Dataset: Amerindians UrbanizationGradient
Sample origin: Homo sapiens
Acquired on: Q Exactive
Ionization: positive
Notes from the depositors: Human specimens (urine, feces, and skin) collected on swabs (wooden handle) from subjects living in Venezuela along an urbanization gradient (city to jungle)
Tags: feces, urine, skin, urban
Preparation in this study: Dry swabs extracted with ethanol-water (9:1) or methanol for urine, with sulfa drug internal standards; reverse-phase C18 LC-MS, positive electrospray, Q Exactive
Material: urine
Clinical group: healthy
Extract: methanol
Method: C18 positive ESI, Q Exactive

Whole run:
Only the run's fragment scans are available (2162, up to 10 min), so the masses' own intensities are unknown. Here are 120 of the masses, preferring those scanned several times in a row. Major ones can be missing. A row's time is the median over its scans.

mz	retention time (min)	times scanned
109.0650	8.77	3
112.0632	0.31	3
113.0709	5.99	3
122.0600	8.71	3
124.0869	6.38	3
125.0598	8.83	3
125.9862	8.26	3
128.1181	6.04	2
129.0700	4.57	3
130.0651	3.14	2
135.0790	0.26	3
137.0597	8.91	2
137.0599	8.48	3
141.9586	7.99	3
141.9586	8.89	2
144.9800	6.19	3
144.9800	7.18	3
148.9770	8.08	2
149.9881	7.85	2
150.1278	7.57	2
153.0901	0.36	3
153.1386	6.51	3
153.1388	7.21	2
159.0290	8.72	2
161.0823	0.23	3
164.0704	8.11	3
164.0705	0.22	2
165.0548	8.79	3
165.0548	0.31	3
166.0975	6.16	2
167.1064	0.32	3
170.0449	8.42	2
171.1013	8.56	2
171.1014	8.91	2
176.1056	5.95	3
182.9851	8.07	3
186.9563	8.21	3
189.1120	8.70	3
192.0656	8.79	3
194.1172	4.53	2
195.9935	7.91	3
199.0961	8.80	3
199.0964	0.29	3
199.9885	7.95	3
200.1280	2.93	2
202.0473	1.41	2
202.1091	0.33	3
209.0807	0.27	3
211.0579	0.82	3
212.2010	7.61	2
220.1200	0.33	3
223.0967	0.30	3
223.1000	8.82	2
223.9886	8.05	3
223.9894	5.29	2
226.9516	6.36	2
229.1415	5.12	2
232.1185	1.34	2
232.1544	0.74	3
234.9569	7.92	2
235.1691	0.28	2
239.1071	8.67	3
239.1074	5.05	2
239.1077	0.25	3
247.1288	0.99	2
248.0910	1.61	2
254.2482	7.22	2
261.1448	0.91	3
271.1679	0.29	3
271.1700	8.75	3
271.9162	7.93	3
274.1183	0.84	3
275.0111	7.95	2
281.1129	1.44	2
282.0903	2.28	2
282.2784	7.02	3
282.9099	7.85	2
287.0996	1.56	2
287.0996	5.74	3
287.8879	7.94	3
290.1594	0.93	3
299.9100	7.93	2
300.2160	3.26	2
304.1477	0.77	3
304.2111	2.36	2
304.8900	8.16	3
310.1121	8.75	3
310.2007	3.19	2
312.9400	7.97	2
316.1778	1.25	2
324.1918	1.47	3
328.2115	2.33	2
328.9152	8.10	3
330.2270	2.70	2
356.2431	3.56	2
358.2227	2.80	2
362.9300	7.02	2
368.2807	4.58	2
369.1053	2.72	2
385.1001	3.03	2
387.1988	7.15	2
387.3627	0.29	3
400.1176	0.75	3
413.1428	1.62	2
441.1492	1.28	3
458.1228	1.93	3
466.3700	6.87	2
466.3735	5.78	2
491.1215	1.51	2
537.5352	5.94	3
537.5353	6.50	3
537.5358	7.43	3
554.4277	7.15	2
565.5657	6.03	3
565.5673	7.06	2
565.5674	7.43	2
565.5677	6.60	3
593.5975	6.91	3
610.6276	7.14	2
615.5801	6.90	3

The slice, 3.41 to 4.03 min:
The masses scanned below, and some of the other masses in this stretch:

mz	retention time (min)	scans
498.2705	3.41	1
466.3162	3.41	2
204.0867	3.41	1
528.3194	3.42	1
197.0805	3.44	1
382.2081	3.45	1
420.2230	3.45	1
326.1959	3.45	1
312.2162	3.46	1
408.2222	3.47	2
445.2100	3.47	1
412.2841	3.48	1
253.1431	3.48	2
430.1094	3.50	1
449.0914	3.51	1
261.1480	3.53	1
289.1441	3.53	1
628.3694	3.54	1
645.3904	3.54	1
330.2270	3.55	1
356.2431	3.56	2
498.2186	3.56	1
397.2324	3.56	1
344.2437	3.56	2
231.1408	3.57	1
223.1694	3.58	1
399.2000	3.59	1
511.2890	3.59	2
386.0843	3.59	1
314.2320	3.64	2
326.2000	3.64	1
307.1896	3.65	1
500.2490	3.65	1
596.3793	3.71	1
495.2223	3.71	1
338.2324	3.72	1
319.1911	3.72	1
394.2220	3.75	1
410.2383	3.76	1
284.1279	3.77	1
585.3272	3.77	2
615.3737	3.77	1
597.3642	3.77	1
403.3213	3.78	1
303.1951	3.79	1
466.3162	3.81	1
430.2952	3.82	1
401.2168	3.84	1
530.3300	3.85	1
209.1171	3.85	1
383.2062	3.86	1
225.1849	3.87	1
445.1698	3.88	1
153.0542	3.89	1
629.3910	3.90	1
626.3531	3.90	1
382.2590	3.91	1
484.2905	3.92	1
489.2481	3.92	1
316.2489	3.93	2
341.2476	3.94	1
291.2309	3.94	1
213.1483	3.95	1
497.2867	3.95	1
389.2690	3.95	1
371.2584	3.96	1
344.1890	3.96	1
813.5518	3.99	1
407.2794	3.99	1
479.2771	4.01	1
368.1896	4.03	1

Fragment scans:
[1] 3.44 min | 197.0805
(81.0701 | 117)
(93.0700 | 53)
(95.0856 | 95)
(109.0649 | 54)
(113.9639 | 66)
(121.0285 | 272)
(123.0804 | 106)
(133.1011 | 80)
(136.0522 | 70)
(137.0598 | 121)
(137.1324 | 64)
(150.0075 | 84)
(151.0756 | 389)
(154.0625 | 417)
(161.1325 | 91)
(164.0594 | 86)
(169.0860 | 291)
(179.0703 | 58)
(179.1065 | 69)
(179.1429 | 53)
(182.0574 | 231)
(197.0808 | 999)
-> C10H13O4+; most likely C10H12O4 as [M+H]+. No structure assigned. (p = 0.94).
Assigned peaks:
197.0808 C10H13O4+ (precursor)
182.0574 C9H10O4+•
179.0703 C10H11O3+ loss of H2O
169.0860 C9H13O3+ loss of CO
154.0625 C8H10O3+•
151.0756 C9H11O2+ loss of CH2O2
137.0598 C8H9O2+ loss of C2H4O2
136.0522 C8H8O2+•
123.0804 C8H11O+ loss of C2H2O3
121.0285 C7H5O2+ loss of C3H8O2
109.0649 C7H9O+ loss of C3H4O3
95.0856 C7H11+
93.0700 C7H9+
81.0701 C6H9+

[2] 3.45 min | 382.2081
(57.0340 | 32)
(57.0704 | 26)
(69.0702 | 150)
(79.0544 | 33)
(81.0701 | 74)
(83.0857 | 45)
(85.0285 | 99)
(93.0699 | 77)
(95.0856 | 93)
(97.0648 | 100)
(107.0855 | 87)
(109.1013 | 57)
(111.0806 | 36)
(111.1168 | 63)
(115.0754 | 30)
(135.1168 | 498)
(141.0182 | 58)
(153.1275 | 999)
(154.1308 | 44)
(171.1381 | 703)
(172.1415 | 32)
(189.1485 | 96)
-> C16H32NO9+; most likely C16H28O9 as [M+NH4]+. No structure assigned. (p = 0.98).
Assigned peaks:
189.1485 C10H21O3+
171.1381 C10H19O2+
153.1275 C10H17O+
141.0182 C6H5O4+
135.1168 C10H15+
111.1168 C8H15+
109.1013 C8H13+
107.0855 C8H11+
97.0648 C6H9O+
95.0856 C7H11+
93.0699 C7H9+
85.0285 C4H5O2+
83.0857 C6H11+
81.0701 C6H9+
69.0702 C5H9+

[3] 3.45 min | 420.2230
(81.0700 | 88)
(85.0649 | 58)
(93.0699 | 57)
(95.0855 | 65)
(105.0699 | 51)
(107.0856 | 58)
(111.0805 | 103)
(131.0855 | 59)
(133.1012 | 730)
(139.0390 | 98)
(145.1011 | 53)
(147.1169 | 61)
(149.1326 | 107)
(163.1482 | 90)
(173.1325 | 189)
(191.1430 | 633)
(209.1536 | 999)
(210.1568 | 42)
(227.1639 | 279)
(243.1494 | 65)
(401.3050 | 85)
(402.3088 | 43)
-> C19H34NO9+; most likely C19H30O9 as [M+NH4]+. No structure assigned. (p = 0.97).
Assigned peaks:
227.1639 C13H23O3+
209.1536 C13H21O2+
191.1430 C13H19O+
173.1325 C13H17+
163.1482 C12H19+
149.1326 C11H17+
147.1169 C11H15+
145.1011 C11H13+
139.0390 C7H7O3+
133.1012 C10H13+
131.0855 C10H11+
111.0805 C7H11O+
107.0856 C8H11+
105.0699 C8H9+
95.0855 C7H11+
93.0699 C7H9+
85.0649 C5H9O+
81.0700 C6H9+

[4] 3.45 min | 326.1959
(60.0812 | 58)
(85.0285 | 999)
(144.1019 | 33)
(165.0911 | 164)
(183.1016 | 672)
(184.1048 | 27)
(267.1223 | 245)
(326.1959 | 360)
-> Level 3: CAR 10:3;O | C17H27NO5 | [M+H]+. The places of the oxygens and of any double bond are not determined.
Assigned peaks:
326.1959 C17H28NO5+ (precursor)
267.1223 C14H19O5+ loss of C3H9N
183.1016 C10H15O3+
165.0911 C10H13O2+
85.0285 C4H5O2+
60.0812 C3H10N+

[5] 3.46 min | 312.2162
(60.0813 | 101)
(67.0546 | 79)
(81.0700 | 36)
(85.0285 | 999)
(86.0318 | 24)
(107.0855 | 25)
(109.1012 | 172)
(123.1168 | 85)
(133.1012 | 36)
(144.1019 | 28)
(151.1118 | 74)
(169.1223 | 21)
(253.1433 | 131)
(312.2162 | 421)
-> Level 3: CAR 10:2 | C17H29NO4 | [M+H]+. Double-bond position and branching are not determined.
Assigned peaks:
312.2162 C17H30NO4+ (precursor)
253.1433 C14H21O4+ loss of C3H9N
151.1118 C10H15O+
123.1168 C9H15+
109.1012 C8H13+
85.0285 C4H5O2+
67.0546 C5H7+
60.0813 C3H10N+

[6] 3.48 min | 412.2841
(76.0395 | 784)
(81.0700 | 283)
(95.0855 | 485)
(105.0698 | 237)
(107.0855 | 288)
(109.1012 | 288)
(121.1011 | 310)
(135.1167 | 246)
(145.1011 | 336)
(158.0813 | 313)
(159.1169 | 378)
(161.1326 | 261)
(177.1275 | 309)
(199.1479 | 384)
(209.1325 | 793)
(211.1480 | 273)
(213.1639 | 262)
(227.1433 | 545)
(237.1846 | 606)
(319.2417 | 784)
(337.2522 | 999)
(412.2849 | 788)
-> Level 3: related to the [M+H-2H2O]+ ion of glycodeoxycholic acid, CC(CCC(=O)NCC(=O)O)C1CCC2C3CCC4CC(O)CCC4(C)C3CC(O)C12C, with -H2 (-2.0157 Da). That gives C26H38NO3+. Treat the relationship as a lead only.
Assigned peaks:
412.2849 C26H38NO3+ (precursor)
337.2522 C24H33O+ loss of C2H5NO2
319.2417 C24H31+ loss of C2H7NO3
227.1433 C16H19O+
213.1639 C16H21+
211.1480 C16H19+
209.1325 C16H17+
199.1479 C15H19+
177.1275 C12H17O+
161.1326 C12H17+
159.1169 C12H15+
158.0813 C7H12NO3+
145.1011 C11H13+
135.1167 C10H15+
121.1011 C9H13+
109.1012 C8H13+
107.0855 C8H11+
105.0698 C8H9+
95.0855 C7H11+
81.0700 C6H9+
76.0395 C2H6NO2+

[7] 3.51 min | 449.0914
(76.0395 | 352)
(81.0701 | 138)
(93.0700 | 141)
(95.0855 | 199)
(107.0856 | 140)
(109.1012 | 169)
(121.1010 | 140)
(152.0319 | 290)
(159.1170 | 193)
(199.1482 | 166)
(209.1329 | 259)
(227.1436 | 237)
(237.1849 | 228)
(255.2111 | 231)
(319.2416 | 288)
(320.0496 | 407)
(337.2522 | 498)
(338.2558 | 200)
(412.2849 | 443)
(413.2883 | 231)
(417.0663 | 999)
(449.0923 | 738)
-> Losses from the precursor: CH4O to 417.0663, C5H7NO3 to 320.0496. Fragments with one fitting formula: 159.1170 C12H15+, 121.1010 C9H13+, 109.1012 C8H13+, 107.0856 C8H11+, 95.0855 C7H11+, 93.0700 C7H9+, 81.0701 C6H9+, 76.0395 C2H6NO2+.

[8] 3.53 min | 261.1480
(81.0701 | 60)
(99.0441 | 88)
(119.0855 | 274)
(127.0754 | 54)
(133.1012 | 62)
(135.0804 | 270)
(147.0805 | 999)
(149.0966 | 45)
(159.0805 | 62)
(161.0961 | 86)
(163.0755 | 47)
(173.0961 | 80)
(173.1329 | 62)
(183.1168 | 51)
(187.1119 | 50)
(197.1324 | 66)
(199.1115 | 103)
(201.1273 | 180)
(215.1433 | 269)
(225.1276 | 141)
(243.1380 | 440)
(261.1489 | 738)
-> Ion formula C16H21O3+; adduct and structure open. (p = 1.00).
Assigned peaks:
261.1489 C16H21O3+ (precursor)
243.1380 C16H19O2+ loss of H2O
225.1276 C16H17O+ loss of 2 H2O
215.1433 C15H19O+ loss of CH2O2
201.1273 C14H17O+ loss of C2H4O2
199.1115 C14H15O+ loss of C2H6O2
197.1324 C15H17+ loss of CH2O2 + H2O
187.1119 C13H15O+ loss of C3H6O2
183.1168 C14H15+ loss of C2H6O3
173.1329 C13H17+ loss of C3H4O3
173.0961 C12H13O+ loss of C4H8O2
163.0755 C10H11O2+ loss of C6H10O
161.0961 C11H13O+
159.0805 C11H11O+
149.0966 C10H13O+
147.0805 C10H11O+
135.0804 C9H11O+
133.1012 C10H13+
127.0754 C7H11O2+
119.0855 C9H11+
99.0441 C5H7O2+
81.0701 C6H9+

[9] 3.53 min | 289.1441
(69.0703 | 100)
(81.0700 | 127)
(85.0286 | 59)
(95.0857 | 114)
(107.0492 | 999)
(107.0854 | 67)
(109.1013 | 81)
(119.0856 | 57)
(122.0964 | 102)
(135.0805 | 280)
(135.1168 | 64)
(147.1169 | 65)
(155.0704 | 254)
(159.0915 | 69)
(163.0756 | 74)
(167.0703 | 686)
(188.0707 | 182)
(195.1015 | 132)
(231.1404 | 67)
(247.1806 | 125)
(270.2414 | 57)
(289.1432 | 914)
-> C17H21O4+; most likely C17H20O4 as [M+H]+. No structure assigned. (p = 0.98). Likely class: Linear 1,3-diarylpropanoids.
Assigned peaks:
289.1432 C17H21O4+ (precursor)
195.1015 C11H15O3+ loss of C6H6O
167.0703 C9H11O3+
163.0756 C10H11O2+
155.0704 C8H11O3+
147.1169 C11H15+
135.1168 C10H15+
135.0805 C9H11O+
119.0856 C9H11+
109.1013 C8H13+
107.0854 C8H11+
107.0492 C7H7O+
95.0857 C7H11+
85.0286 C4H5O2+
81.0700 C6H9+
69.0703 C5H9+
Candidates for C17H20O4 [M+H]+, with the chance of each:
COc1cc(O)c(CCCc2ccc(O)cc2)c(OC)c1 (in silico): 0.10
COc1cc(O)cc(OC)c1CCCc1ccc(O)cc1 (in silico): 0.04
something else: 0.86

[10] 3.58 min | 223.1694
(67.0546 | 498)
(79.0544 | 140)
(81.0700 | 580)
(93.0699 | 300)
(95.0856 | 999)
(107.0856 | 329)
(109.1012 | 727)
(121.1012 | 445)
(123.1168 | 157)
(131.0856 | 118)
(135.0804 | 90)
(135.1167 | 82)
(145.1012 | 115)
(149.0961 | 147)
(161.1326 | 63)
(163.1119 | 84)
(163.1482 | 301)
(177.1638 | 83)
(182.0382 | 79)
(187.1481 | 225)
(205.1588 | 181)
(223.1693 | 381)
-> Level 3: related to FA 18:3, with -C4H8 (-56.0626 Da). So [M+H]+ of C14H22O2. Probably C4H8 fewer (shorter chain); the site is not known. Treat the relationship as a lead only.
Assigned peaks:
223.1693 C14H23O2+ (precursor)
205.1588 C14H21O+ loss of H2O
187.1481 C14H19+ loss of 2 H2O
177.1638 C13H21+ loss of CH2O2
163.1482 C12H19+ loss of C2H4O2
163.1119 C11H15O+ loss of C3H8O
161.1326 C12H17+ loss of C2H6O2
149.0961 C10H13O+ loss of C4H10O
145.1012 C11H13+
135.1167 C10H15+ loss of C4H8O2
135.0804 C9H11O+ loss of C5H12O
123.1168 C9H15+
121.1012 C9H13+
109.1012 C8H13+
107.0856 C8H11+
95.0856 C7H11+
93.0699 C7H9+
81.0700 C6H9+
79.0544 C6H7+
67.0546 C5H7+

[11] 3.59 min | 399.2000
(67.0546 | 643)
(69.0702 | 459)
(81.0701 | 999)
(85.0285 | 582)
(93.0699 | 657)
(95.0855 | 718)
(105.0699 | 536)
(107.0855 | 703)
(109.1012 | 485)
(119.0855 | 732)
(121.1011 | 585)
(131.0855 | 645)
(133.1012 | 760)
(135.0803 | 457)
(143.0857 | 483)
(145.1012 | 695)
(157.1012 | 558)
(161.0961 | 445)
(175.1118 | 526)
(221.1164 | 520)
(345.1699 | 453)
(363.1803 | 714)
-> Level 3: related to the [M+H]+ ion of Verrucarol, CC1=CC2OC3CC(O)C(C)(C2(CO)CC1)C31CO1, with +C5H8O4 (+132.0423 Da). Ion C20H31O8+, neutral C20H30O8. The link is tentative.
Assigned peaks:
363.1803 C20H27O6+ loss of 2 H2O
345.1699 C20H25O5+ loss of 3 H2O
175.1118 C12H15O+
161.0961 C11H13O+
157.1012 C12H13+
145.1012 C11H13+
143.0857 C11H11+
135.0803 C9H11O+
133.1012 C10H13+
131.0855 C10H11+
121.1011 C9H13+
119.0855 C9H11+
109.1012 C8H13+
107.0855 C8H11+
105.0699 C8H9+
95.0855 C7H11+
93.0699 C7H9+
81.0701 C6H9+
67.0546 C5H7+

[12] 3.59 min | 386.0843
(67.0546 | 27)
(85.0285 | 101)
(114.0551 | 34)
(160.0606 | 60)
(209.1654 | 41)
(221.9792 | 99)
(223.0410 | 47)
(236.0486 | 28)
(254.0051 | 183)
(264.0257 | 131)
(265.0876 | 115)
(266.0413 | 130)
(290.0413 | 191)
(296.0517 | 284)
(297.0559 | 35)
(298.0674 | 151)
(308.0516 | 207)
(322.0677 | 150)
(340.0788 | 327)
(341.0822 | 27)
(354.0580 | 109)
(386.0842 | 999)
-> Losses from the precursor: CH4O to 354.0580, CH2O2 to 340.0788, CH2O2 + H2O to 322.0677. Formula candidates: C15H20N3O5S2+, score 0.88. The first would be C15H19N3O5S2 as [M+H]+. Assuming C15H20N3O5S2+: assigned product ions: 354.0580 C14H16N3O4S2+, 340.0788 C14H18N3O3S2+, 322.0677 C14H16N3O2S2+, 308.0516 C13H14N3O2S2+, 298.0674 C12H16N3O2S2+, 296.0517 C12H14N3O2S2+, 290.0413 C13H12N3OS2+, 266.0413 C11H12N3OS2+, 264.0257 C11H10N3OS2+, 254.0051 C9H8N3O2S2+, 236.0486 C10H10N3O2S+, 160.0606 C6H10NO4+, 114.0551 C5H8NO2+, 85.0285 C4H5O2+, 67.0546 C5H7+.

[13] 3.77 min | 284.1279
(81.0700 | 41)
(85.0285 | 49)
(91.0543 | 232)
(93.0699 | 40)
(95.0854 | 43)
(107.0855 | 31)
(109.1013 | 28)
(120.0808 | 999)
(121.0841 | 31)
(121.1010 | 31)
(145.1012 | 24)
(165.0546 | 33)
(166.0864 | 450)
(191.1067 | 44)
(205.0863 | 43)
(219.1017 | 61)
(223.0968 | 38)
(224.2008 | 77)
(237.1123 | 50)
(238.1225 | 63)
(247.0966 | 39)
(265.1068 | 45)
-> Level 3: C17H17NO3 | [M+H]+ | O=C(Cc1ccccc1)NC(Cc1ccccc1)C(=O)O or isomer. Belongs to Organic acids and derivatives > Carboxylic acids and derivatives.
Assigned peaks:
238.1225 C16H16NO+ loss of CH2O2
166.0864 C9H12NO2+
120.0808 C8H10N+
93.0699 C7H9+
91.0543 C7H7+

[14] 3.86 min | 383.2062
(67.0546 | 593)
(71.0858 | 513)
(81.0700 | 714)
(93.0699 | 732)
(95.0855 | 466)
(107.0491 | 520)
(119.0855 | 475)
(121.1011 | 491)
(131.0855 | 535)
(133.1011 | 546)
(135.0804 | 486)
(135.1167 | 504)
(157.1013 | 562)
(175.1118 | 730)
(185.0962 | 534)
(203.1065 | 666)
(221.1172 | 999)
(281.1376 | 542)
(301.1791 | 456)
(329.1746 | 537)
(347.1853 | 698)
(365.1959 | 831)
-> Ion formula C20H31O7+; adduct and structure open. (p = 0.93).
Assigned peaks:
365.1959 C20H29O6+ loss of H2O
347.1853 C20H27O5+ loss of 2 H2O
329.1746 C20H25O4+ loss of 3 H2O
301.1791 C19H25O3+
281.1376 C15H21O5+
221.1172 C13H17O3+
203.1065 C13H15O2+
185.0962 C13H13O+
175.1118 C12H15O+
157.1013 C12H13+
135.1167 C10H15+
135.0804 C9H11O+
133.1011 C10H13+
131.0855 C10H11+
121.1011 C9H13+
119.0855 C9H11+
107.0491 C7H7O+
95.0855 C7H11+
93.0699 C7H9+
81.0700 C6H9+
71.0858 C5H11+
67.0546 C5H7+

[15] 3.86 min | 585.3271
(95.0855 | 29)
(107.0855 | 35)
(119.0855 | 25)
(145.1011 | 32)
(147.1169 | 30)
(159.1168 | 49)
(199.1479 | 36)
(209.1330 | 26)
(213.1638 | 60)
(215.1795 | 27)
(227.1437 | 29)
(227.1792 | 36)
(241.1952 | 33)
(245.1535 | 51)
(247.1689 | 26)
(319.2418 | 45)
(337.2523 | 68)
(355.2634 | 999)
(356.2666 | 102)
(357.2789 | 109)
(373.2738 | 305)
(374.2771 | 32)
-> C30H49O11+; most likely C30H48O11 as [M+H]+. No structure assigned. (p = 0.71). Likely class: Steroids and steroid derivatives.
Assigned peaks:
373.2738 C24H37O3+
357.2789 C24H37O2+
355.2634 C24H35O2+
319.2418 C24H31+
245.1535 C16H21O2+
213.1638 C16H21+
159.1168 C12H15+
Candidates for C30H48O11 [M+H]+, with the chance of each:
hyocholate 6-O-(beta-glucuronate), CC(CCC(=O)O)C1CCC2C3C(O)C(OC4OC(C(=O)O)C(O)C(O)C4O)C4CC(O)CCC4(C)C3CCC12C: 0.08
CC(CCC(=O)O)C1CCC2C3C(OC4OC(C(=O)O)C(O)C(O)C4O)C(O)C4CC(O)CCC4(C)C3CCC12C: 0.06
something else: 0.86

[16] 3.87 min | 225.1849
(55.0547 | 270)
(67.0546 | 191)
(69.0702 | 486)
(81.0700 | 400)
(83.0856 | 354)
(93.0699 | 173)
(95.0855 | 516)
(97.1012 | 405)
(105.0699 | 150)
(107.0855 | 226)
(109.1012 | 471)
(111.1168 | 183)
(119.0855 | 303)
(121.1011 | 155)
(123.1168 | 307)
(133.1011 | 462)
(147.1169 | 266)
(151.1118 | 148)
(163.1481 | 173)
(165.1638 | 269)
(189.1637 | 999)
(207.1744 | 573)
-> Ion formula C14H25O2+; adduct and structure open. (p = 1.00).
Assigned peaks:
207.1744 C14H23O+ loss of H2O
189.1637 C14H21+ loss of 2 H2O
165.1638 C12H21+ loss of C2H4O2
163.1481 C12H19+ loss of C2H6O2
151.1118 C10H15O+ loss of C4H10O
147.1169 C11H15+
123.1168 C9H15+
121.1011 C9H13+
119.0855 C9H11+
111.1168 C8H15+
109.1012 C8H13+
107.0855 C8H11+
105.0699 C8H9+
97.1012 C7H13+
95.0855 C7H11+
93.0699 C7H9+
83.0856 C6H11+
81.0700 C6H9+
69.0702 C5H9+
67.0546 C5H7+
55.0547 C4H7+

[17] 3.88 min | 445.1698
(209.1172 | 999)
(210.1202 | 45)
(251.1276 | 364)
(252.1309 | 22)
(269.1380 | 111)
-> C20H29O11+; most likely C20H28O11 as [M+H]+. No structure assigned. (p = 0.90).
Assigned peaks:
269.1380 C14H21O5+
251.1276 C14H19O4+
209.1172 C12H17O3+
Candidates for C20H28O11 [M+H]+, with the chance of each:
CCCCCc1oc(CCC(=O)OC2OC(C(=O)O)C(O)C(O)C2O)c(C(=O)O)c1C (in silico): 0.11
something else: 0.89

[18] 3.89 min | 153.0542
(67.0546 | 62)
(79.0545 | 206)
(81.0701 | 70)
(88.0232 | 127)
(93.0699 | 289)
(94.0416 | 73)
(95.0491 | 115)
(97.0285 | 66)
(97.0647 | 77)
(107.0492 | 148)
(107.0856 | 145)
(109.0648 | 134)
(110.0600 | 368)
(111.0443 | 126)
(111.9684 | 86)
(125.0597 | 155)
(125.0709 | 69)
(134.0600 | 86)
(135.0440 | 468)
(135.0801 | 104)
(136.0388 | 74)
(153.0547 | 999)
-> Ion formula C8H9O3+; adduct and structure open. (p = 0.99).
Assigned peaks:
153.0547 C8H9O3+ (precursor)
135.0440 C8H7O2+ loss of H2O
125.0597 C7H9O2+ loss of CO
111.0443 C6H7O2+ loss of C2H2O
109.0648 C7H9O+ loss of CO2
107.0492 C7H7O+ loss of CH2O2
97.0647 C6H9O+ loss of C2O2
97.0285 C5H5O2+ loss of C3H4O
95.0491 C6H7O+ loss of C2H2O2
94.0416 C6H6O+•
81.0701 C6H9+ loss of C2O3
79.0545 C6H7+ loss of C2H2O3
67.0546 C5H7+ loss of C3H2O3

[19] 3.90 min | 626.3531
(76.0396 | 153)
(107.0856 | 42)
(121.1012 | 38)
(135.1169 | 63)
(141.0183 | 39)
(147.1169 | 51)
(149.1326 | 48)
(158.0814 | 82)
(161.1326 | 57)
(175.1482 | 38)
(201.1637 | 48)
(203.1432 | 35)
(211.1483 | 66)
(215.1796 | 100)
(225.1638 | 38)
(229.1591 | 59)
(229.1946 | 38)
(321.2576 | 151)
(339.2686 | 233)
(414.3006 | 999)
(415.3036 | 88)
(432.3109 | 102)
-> C32H52NO11+; most likely C32H51NO11 as [M+H]+. No structure assigned. (p = 0.97). Likely class: Steroids and steroid derivatives.
Assigned peaks:
432.3109 C26H42NO4+
414.3006 C26H40NO3+
339.2686 C24H35O+
321.2576 C24H33+
229.1591 C16H21O+
215.1796 C16H23+
211.1483 C16H19+
201.1637 C15H21+
161.1326 C12H17+
158.0814 C7H12NO3+
149.1326 C11H17+
147.1169 C11H15+
135.1169 C10H15+
107.0856 C8H11+
76.0396 C2H6NO2+
Candidates for C32H51NO11 [M+H]+, with the chance of each:
Glycochenodeoxycholic acid 3-glucuronide, CC(CCC(=O)NCC(=O)O)C1CCC2C3C(O)CC4CC(OC5OC(C(=O)O)C(O)C(O)C5O)CCC4(C)C3CCC12C: 0.17
CC(CCC(=O)NCC(=O)O)C1CCC2C3CCC4CC(OC5OC(C(=O)O)C(O)C(O)C5O)CCC4(C)C3CC(O)C12C (in silico): 0.12
something else: 0.71

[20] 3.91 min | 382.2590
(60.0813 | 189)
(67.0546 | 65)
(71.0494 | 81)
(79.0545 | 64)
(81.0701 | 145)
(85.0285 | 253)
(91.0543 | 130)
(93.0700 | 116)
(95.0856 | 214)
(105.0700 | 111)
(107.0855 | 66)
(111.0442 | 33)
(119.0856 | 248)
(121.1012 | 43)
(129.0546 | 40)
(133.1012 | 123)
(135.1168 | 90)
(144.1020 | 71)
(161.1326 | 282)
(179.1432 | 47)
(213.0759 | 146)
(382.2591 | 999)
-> Fragments are those of a acylcarnitine. Mass fits CAR 14:3;O, C21H35NO5, as [M+H]+.
Assigned peaks:
382.2591 C21H36NO5+ (precursor)
213.0759 C10H13O5+
179.1432 C12H19O+
161.1326 C12H17+
144.1020 C7H14NO2+
135.1168 C10H15+
133.1012 C10H13+
129.0546 C6H9O3+
121.1012 C9H13+
119.0856 C9H11+
111.0442 C6H7O2+
107.0855 C8H11+
105.0700 C8H9+
95.0856 C7H11+
93.0700 C7H9+
91.0543 C7H7+
85.0285 C4H5O2+
81.0701 C6H9+
79.0545 C6H7+
71.0494 C4H7O+
67.0546 C5H7+
60.0813 C3H10N+

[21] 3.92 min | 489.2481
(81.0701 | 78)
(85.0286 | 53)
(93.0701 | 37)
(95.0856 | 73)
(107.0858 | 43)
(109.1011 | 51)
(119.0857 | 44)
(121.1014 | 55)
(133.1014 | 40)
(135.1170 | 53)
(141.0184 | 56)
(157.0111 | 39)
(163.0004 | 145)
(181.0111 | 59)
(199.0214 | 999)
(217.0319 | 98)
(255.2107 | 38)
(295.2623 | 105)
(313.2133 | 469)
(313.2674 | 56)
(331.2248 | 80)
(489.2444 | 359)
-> [M+Na]+ of C25H38O8: Androsterone glucuronide, CC12CCC3C(CCC4CC(OC5OC(C(=O)O)C(O)C(O)C5O)CCC43C)C1CCC2=O, or an isomer much like it. (p = 0.96). Likely class: Steroids and steroid derivatives.
Assigned peaks:
489.2444 C25H38NaO8+ (precursor)
331.2248 C19H32NaO3+
313.2133 C19H30NaO2+
217.0319 C6H10NaO7+
199.0214 C6H8NaO6+
181.0111 C6H6NaO5+
163.0004 C6H4NaO4+
141.0184 C6H5O4+
135.1170 C10H15+
121.1014 C9H13+
119.0857 C9H11+
109.1011 C8H13+
107.0858 C8H11+
95.0856 C7H11+
85.0286 C4H5O2+
81.0701 C6H9+
Candidates for C25H38O8 [M+Na]+, with the chance of each:
Androsterone glucuronide, CC12CCC3C(CCC4CC(OC5OC(C(=O)O)C(O)C(O)C5O)CCC43C)C1CCC2=O: 0.48
5alpha-dihydrotestosterone 17-O-(beta-glucuronate), CC12CCC(=O)CC1CCC1C2CCC2(C)C(OC3OC(C(=O)O)C(O)C(O)C3O)CCC12: 0.05
something else: 0.47

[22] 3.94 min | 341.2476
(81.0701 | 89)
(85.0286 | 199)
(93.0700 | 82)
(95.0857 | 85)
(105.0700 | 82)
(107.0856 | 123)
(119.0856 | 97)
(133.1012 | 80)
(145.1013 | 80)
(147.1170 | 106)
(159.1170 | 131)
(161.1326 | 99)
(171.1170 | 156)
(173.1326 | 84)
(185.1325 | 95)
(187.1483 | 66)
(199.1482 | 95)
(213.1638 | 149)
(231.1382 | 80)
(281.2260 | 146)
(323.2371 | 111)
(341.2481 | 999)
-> Ion formula C23H33O2+; adduct and structure open. (p = 1.00). Likely class: Steroids and steroid derivatives.
Assigned peaks:
341.2481 C23H33O2+ (precursor)
323.2371 C23H31O+ loss of H2O
281.2260 C21H29+ loss of C2H4O2
231.1382 C15H19O2+
213.1638 C16H21+
199.1482 C15H19+
187.1483 C14H19+
185.1325 C14H17+
173.1326 C13H17+
171.1170 C13H15+
161.1326 C12H17+
159.1170 C12H15+
147.1170 C11H15+
145.1013 C11H13+
133.1012 C10H13+
119.0856 C9H11+
107.0856 C8H11+
105.0700 C8H9+
95.0857 C7H11+
93.0700 C7H9+
85.0286 C4H5O2+
81.0701 C6H9+

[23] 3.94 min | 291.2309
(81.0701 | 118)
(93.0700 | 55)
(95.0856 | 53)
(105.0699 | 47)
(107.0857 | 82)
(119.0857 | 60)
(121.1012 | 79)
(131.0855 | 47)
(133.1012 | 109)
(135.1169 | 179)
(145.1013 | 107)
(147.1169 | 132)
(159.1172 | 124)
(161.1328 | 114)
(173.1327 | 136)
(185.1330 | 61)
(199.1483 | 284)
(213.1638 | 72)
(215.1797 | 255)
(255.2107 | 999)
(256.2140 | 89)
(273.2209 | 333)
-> Ion formula C19H31O2+; adduct and structure open. (p = 1.00). Likely class: Steroids and steroid derivatives.
Assigned peaks:
273.2209 C19H29O+ loss of H2O
255.2107 C19H27+ loss of 2 H2O
215.1797 C16H23+ loss of C3H8O2
213.1638 C16H21+
173.1327 C13H17+
161.1328 C12H17+
159.1172 C12H15+
147.1169 C11H15+
145.1013 C11H13+
135.1169 C10H15+
133.1012 C10H13+
131.0855 C10H11+
121.1012 C9H13+
119.0857 C9H11+
107.0857 C8H11+
105.0699 C8H9+
95.0856 C7H11+
93.0700 C7H9+
81.0701 C6H9+

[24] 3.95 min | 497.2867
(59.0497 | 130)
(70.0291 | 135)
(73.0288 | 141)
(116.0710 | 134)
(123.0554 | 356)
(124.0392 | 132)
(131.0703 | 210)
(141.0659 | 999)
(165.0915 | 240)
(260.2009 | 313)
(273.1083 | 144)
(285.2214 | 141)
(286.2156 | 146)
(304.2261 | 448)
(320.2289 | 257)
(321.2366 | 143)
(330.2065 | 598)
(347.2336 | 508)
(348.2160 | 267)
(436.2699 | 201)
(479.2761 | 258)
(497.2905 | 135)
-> Ion formula C25H41N2O8+; adduct and structure open. (p = 0.93).
Assigned peaks:
497.2905 C25H41N2O8+ (precursor)
479.2761 C25H39N2O7+ loss of H2O
436.2699 C24H38NO6+ loss of CH3NO2
348.2160 C20H30NO4+
347.2336 C20H31N2O3+
330.2065 C20H28NO3+
304.2261 C19H30NO2+
286.2156 C19H28NO+
285.2214 C20H29O+
273.1083 C11H17N2O6+
260.2009 C17H26NO+
165.0915 C10H13O2+
141.0659 C6H9N2O2+
131.0703 C6H11O3+
124.0392 C6H6NO2+
123.0554 C6H7N2O+
116.0710 C5H10NO2+
73.0288 C3H5O2+
70.0291 C3H4NO+
59.0497 C3H7O+

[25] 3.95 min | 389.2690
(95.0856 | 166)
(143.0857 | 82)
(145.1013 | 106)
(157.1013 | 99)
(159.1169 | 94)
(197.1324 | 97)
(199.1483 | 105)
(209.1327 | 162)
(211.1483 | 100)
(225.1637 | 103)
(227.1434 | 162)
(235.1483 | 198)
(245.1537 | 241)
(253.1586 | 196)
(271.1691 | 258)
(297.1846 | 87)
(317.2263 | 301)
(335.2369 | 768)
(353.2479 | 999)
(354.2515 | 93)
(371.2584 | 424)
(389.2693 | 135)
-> Ion formula C24H37O4+; adduct and structure open. (p = 1.00). Likely class: Steroids and steroid derivatives.
Assigned peaks:
389.2693 C24H37O4+ (precursor)
371.2584 C24H35O3+ loss of H2O
353.2479 C24H33O2+ loss of 2 H2O
335.2369 C24H31O+ loss of 3 H2O
317.2263 C24H29+
271.1691 C18H23O2+
245.1537 C16H21O2+
227.1434 C16H19O+
225.1637 C17H21+
211.1483 C16H19+
209.1327 C16H17+
199.1483 C15H19+
197.1324 C15H17+
159.1169 C12H15+
157.1013 C12H13+
145.1013 C11H13+
143.0857 C11H11+
95.0856 C7H11+

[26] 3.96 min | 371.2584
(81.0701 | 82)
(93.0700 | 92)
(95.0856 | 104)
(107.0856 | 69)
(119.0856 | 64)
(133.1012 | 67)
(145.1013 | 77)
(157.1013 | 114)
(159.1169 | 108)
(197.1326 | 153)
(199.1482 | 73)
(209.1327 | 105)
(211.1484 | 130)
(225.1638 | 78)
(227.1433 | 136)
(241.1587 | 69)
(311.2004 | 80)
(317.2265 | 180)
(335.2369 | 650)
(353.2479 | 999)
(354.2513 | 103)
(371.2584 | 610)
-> Ion formula C24H35O3+; adduct and structure open. (p = 1.00). Likely class: Steroids and steroid derivatives.
Assigned peaks:
371.2584 C24H35O3+ (precursor)
353.2479 C24H33O2+ loss of H2O
335.2369 C24H31O+ loss of 2 H2O
317.2265 C24H29+ loss of 3 H2O
311.2004 C21H27O2+ loss of C3H8O
241.1587 C17H21O+
227.1433 C16H19O+
225.1638 C17H21+
211.1484 C16H19+
209.1327 C16H17+
199.1482 C15H19+
197.1326 C15H17+
159.1169 C12H15+
157.1013 C12H13+
145.1013 C11H13+
133.1012 C10H13+
119.0856 C9H11+
107.0856 C8H11+
95.0856 C7H11+
93.0700 C7H9+
81.0701 C6H9+

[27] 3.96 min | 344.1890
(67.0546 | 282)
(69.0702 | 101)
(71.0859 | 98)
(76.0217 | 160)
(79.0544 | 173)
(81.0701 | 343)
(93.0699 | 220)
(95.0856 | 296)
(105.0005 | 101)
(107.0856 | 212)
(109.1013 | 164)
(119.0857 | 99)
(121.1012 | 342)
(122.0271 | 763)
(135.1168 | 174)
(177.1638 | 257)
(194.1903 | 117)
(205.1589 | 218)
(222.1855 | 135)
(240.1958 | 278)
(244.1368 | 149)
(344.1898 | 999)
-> Ion formula C17H30NO4S+; adduct and structure open. (p = 0.93). Likely class: Carboxylic acids and derivatives.
Assigned peaks:
344.1898 C17H30NO4S+ (precursor)
244.1368 C12H22NO2S+
240.1958 C14H26NO2+
222.1855 C14H24NO+
205.1589 C14H21O+
194.1903 C13H24N+
177.1638 C13H21+
135.1168 C10H15+
122.0271 C3H8NO2S+
121.1012 C9H13+
119.0857 C9H11+
109.1013 C8H13+
107.0856 C8H11+
105.0005 C3H5O2S+
95.0856 C7H11+
93.0699 C7H9+
81.0701 C6H9+
79.0544 C6H7+
76.0217 C2H6NS+
71.0859 C5H11+
69.0702 C5H9+
67.0546 C5H7+

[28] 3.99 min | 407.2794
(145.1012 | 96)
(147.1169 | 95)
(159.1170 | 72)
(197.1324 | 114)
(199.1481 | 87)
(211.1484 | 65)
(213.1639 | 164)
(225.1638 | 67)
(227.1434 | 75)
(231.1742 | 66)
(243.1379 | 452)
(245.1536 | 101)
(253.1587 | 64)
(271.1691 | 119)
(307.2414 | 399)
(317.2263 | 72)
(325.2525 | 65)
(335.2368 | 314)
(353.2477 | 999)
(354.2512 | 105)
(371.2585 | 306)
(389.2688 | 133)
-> C24H38O5, seen as [M+H]+. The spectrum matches 3-alpha-7-beta-12-keto, CC(CCC(=O)O)C1CCC2C3C(O)CC4CC(O)CCC4(C)C3CC(=O)C12C (MSI level 2). A positional isomer or stereoisomer could give the same spectrum. Belongs to Lipids and lipid-like molecules / Steroids and steroid derivatives.
Assigned peaks:
389.2688 C24H37O4+ loss of H2O
371.2585 C24H35O3+ loss of 2 H2O
353.2477 C24H33O2+ loss of 3 H2O
335.2368 C24H31O+
325.2525 C23H33O+
317.2263 C24H29+
307.2414 C23H31+
245.1536 C16H21O2+
231.1742 C16H23O+
213.1639 C16H21+
211.1484 C16H19+
199.1481 C15H19+
197.1324 C15H17+
159.1170 C12H15+
147.1169 C11H15+
145.1012 C11H13+

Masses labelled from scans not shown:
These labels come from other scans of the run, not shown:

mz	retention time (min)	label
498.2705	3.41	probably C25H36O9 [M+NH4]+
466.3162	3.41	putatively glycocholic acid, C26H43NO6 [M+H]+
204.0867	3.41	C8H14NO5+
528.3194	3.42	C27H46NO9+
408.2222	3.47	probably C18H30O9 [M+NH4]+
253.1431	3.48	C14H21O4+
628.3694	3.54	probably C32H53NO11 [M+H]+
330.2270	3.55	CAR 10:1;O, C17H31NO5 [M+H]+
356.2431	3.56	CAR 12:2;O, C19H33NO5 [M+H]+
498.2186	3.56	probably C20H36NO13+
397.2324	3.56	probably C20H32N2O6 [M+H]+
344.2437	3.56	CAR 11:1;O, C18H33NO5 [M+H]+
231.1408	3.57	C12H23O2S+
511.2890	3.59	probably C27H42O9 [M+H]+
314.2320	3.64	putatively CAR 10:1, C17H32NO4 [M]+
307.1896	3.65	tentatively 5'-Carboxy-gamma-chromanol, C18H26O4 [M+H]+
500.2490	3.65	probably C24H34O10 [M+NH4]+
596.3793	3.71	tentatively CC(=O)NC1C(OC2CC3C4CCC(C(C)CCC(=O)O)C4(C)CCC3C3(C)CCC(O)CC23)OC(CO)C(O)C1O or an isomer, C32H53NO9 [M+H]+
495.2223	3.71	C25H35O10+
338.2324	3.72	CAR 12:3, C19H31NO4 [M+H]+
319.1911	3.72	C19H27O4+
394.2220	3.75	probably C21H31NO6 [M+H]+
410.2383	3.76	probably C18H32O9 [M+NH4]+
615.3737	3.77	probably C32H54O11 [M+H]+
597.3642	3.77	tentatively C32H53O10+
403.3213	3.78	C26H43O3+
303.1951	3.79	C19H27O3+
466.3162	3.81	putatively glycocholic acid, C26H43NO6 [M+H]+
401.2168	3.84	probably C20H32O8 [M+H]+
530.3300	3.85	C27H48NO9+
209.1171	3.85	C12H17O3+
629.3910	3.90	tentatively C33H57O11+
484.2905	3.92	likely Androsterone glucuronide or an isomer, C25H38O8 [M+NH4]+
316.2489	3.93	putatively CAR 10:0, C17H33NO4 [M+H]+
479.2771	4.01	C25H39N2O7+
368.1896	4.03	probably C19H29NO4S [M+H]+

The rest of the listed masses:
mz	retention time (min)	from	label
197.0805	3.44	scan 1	probably C10H12O4 [M+H]+
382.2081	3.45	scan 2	probably C16H28O9 [M+NH4]+
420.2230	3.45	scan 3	probably C19H30O9 [M+NH4]+
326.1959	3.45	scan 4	CAR 10:3;O, C17H27NO5 [M+H]+
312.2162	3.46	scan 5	CAR 10:2, C17H29NO4 [M+H]+
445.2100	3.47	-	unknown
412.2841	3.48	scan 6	C26H38NO3+
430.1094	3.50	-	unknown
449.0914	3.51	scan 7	unknown
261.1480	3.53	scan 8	C16H21O3+
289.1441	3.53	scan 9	probably C17H20O4 [M+H]+
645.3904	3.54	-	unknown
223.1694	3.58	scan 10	probably C14H22O2 [M+H]+
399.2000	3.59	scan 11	probably C20H30O8 [M+H]+
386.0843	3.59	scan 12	unknown
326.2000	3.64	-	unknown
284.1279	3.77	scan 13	tentatively O=C(Cc1ccccc1)NC(Cc1ccccc1)C(=O)O or an isomer, C17H17NO3 [M+H]+
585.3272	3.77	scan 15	probably C30H48O11 [M+H]+
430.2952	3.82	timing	probably [M+H-2H2O]+ of the molecule that gives 466.3162 (putatively glycocholic acid)
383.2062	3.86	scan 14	C20H31O7+
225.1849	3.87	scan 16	C14H25O2+
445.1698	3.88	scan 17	probably C20H28O11 [M+H]+
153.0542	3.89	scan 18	C8H9O3+
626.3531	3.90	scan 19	probably C32H51NO11 [M+H]+
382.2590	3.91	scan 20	CAR 14:3;O, C21H35NO5 [M+H]+
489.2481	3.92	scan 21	Androsterone glucuronide or an isomer, C25H38O8 [M+Na]+
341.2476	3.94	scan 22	C23H33O2+
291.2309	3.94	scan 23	C19H31O2+
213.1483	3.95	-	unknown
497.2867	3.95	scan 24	C25H41N2O8+
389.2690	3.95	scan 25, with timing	probably [M+H-H2O]+ of the molecule that gives 407.2794 (putatively 3-alpha-7-beta-12-keto)
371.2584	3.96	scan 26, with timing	probably [M+H-2H2O]+ of the molecule that gives 407.2794 (putatively 3-alpha-7-beta-12-keto)
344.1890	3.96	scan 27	C17H30NO4S+
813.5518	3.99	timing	probably [2M+H]+ of the molecule that gives 407.2794 (putatively 3-alpha-7-beta-12-keto)
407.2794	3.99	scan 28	putatively 3-alpha-7-beta-12-keto, C24H38O5 [M+H]+

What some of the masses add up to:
- At 3.81 min, 2 masses probably come from one molecule, putatively glycocholic acid (C26H43NO6): 466.3162 [M+H]+ and 430.2952 [M+H-2H2O]+.
- At 3.99 min, 4 masses probably come from one molecule, putatively 3-alpha-7-beta-12-keto (C24H38O5): 407.2794 [M+H]+, 389.2690 [M+H-H2O]+, 371.2584 [M+H-2H2O]+ and 813.5518 [2M+H]+.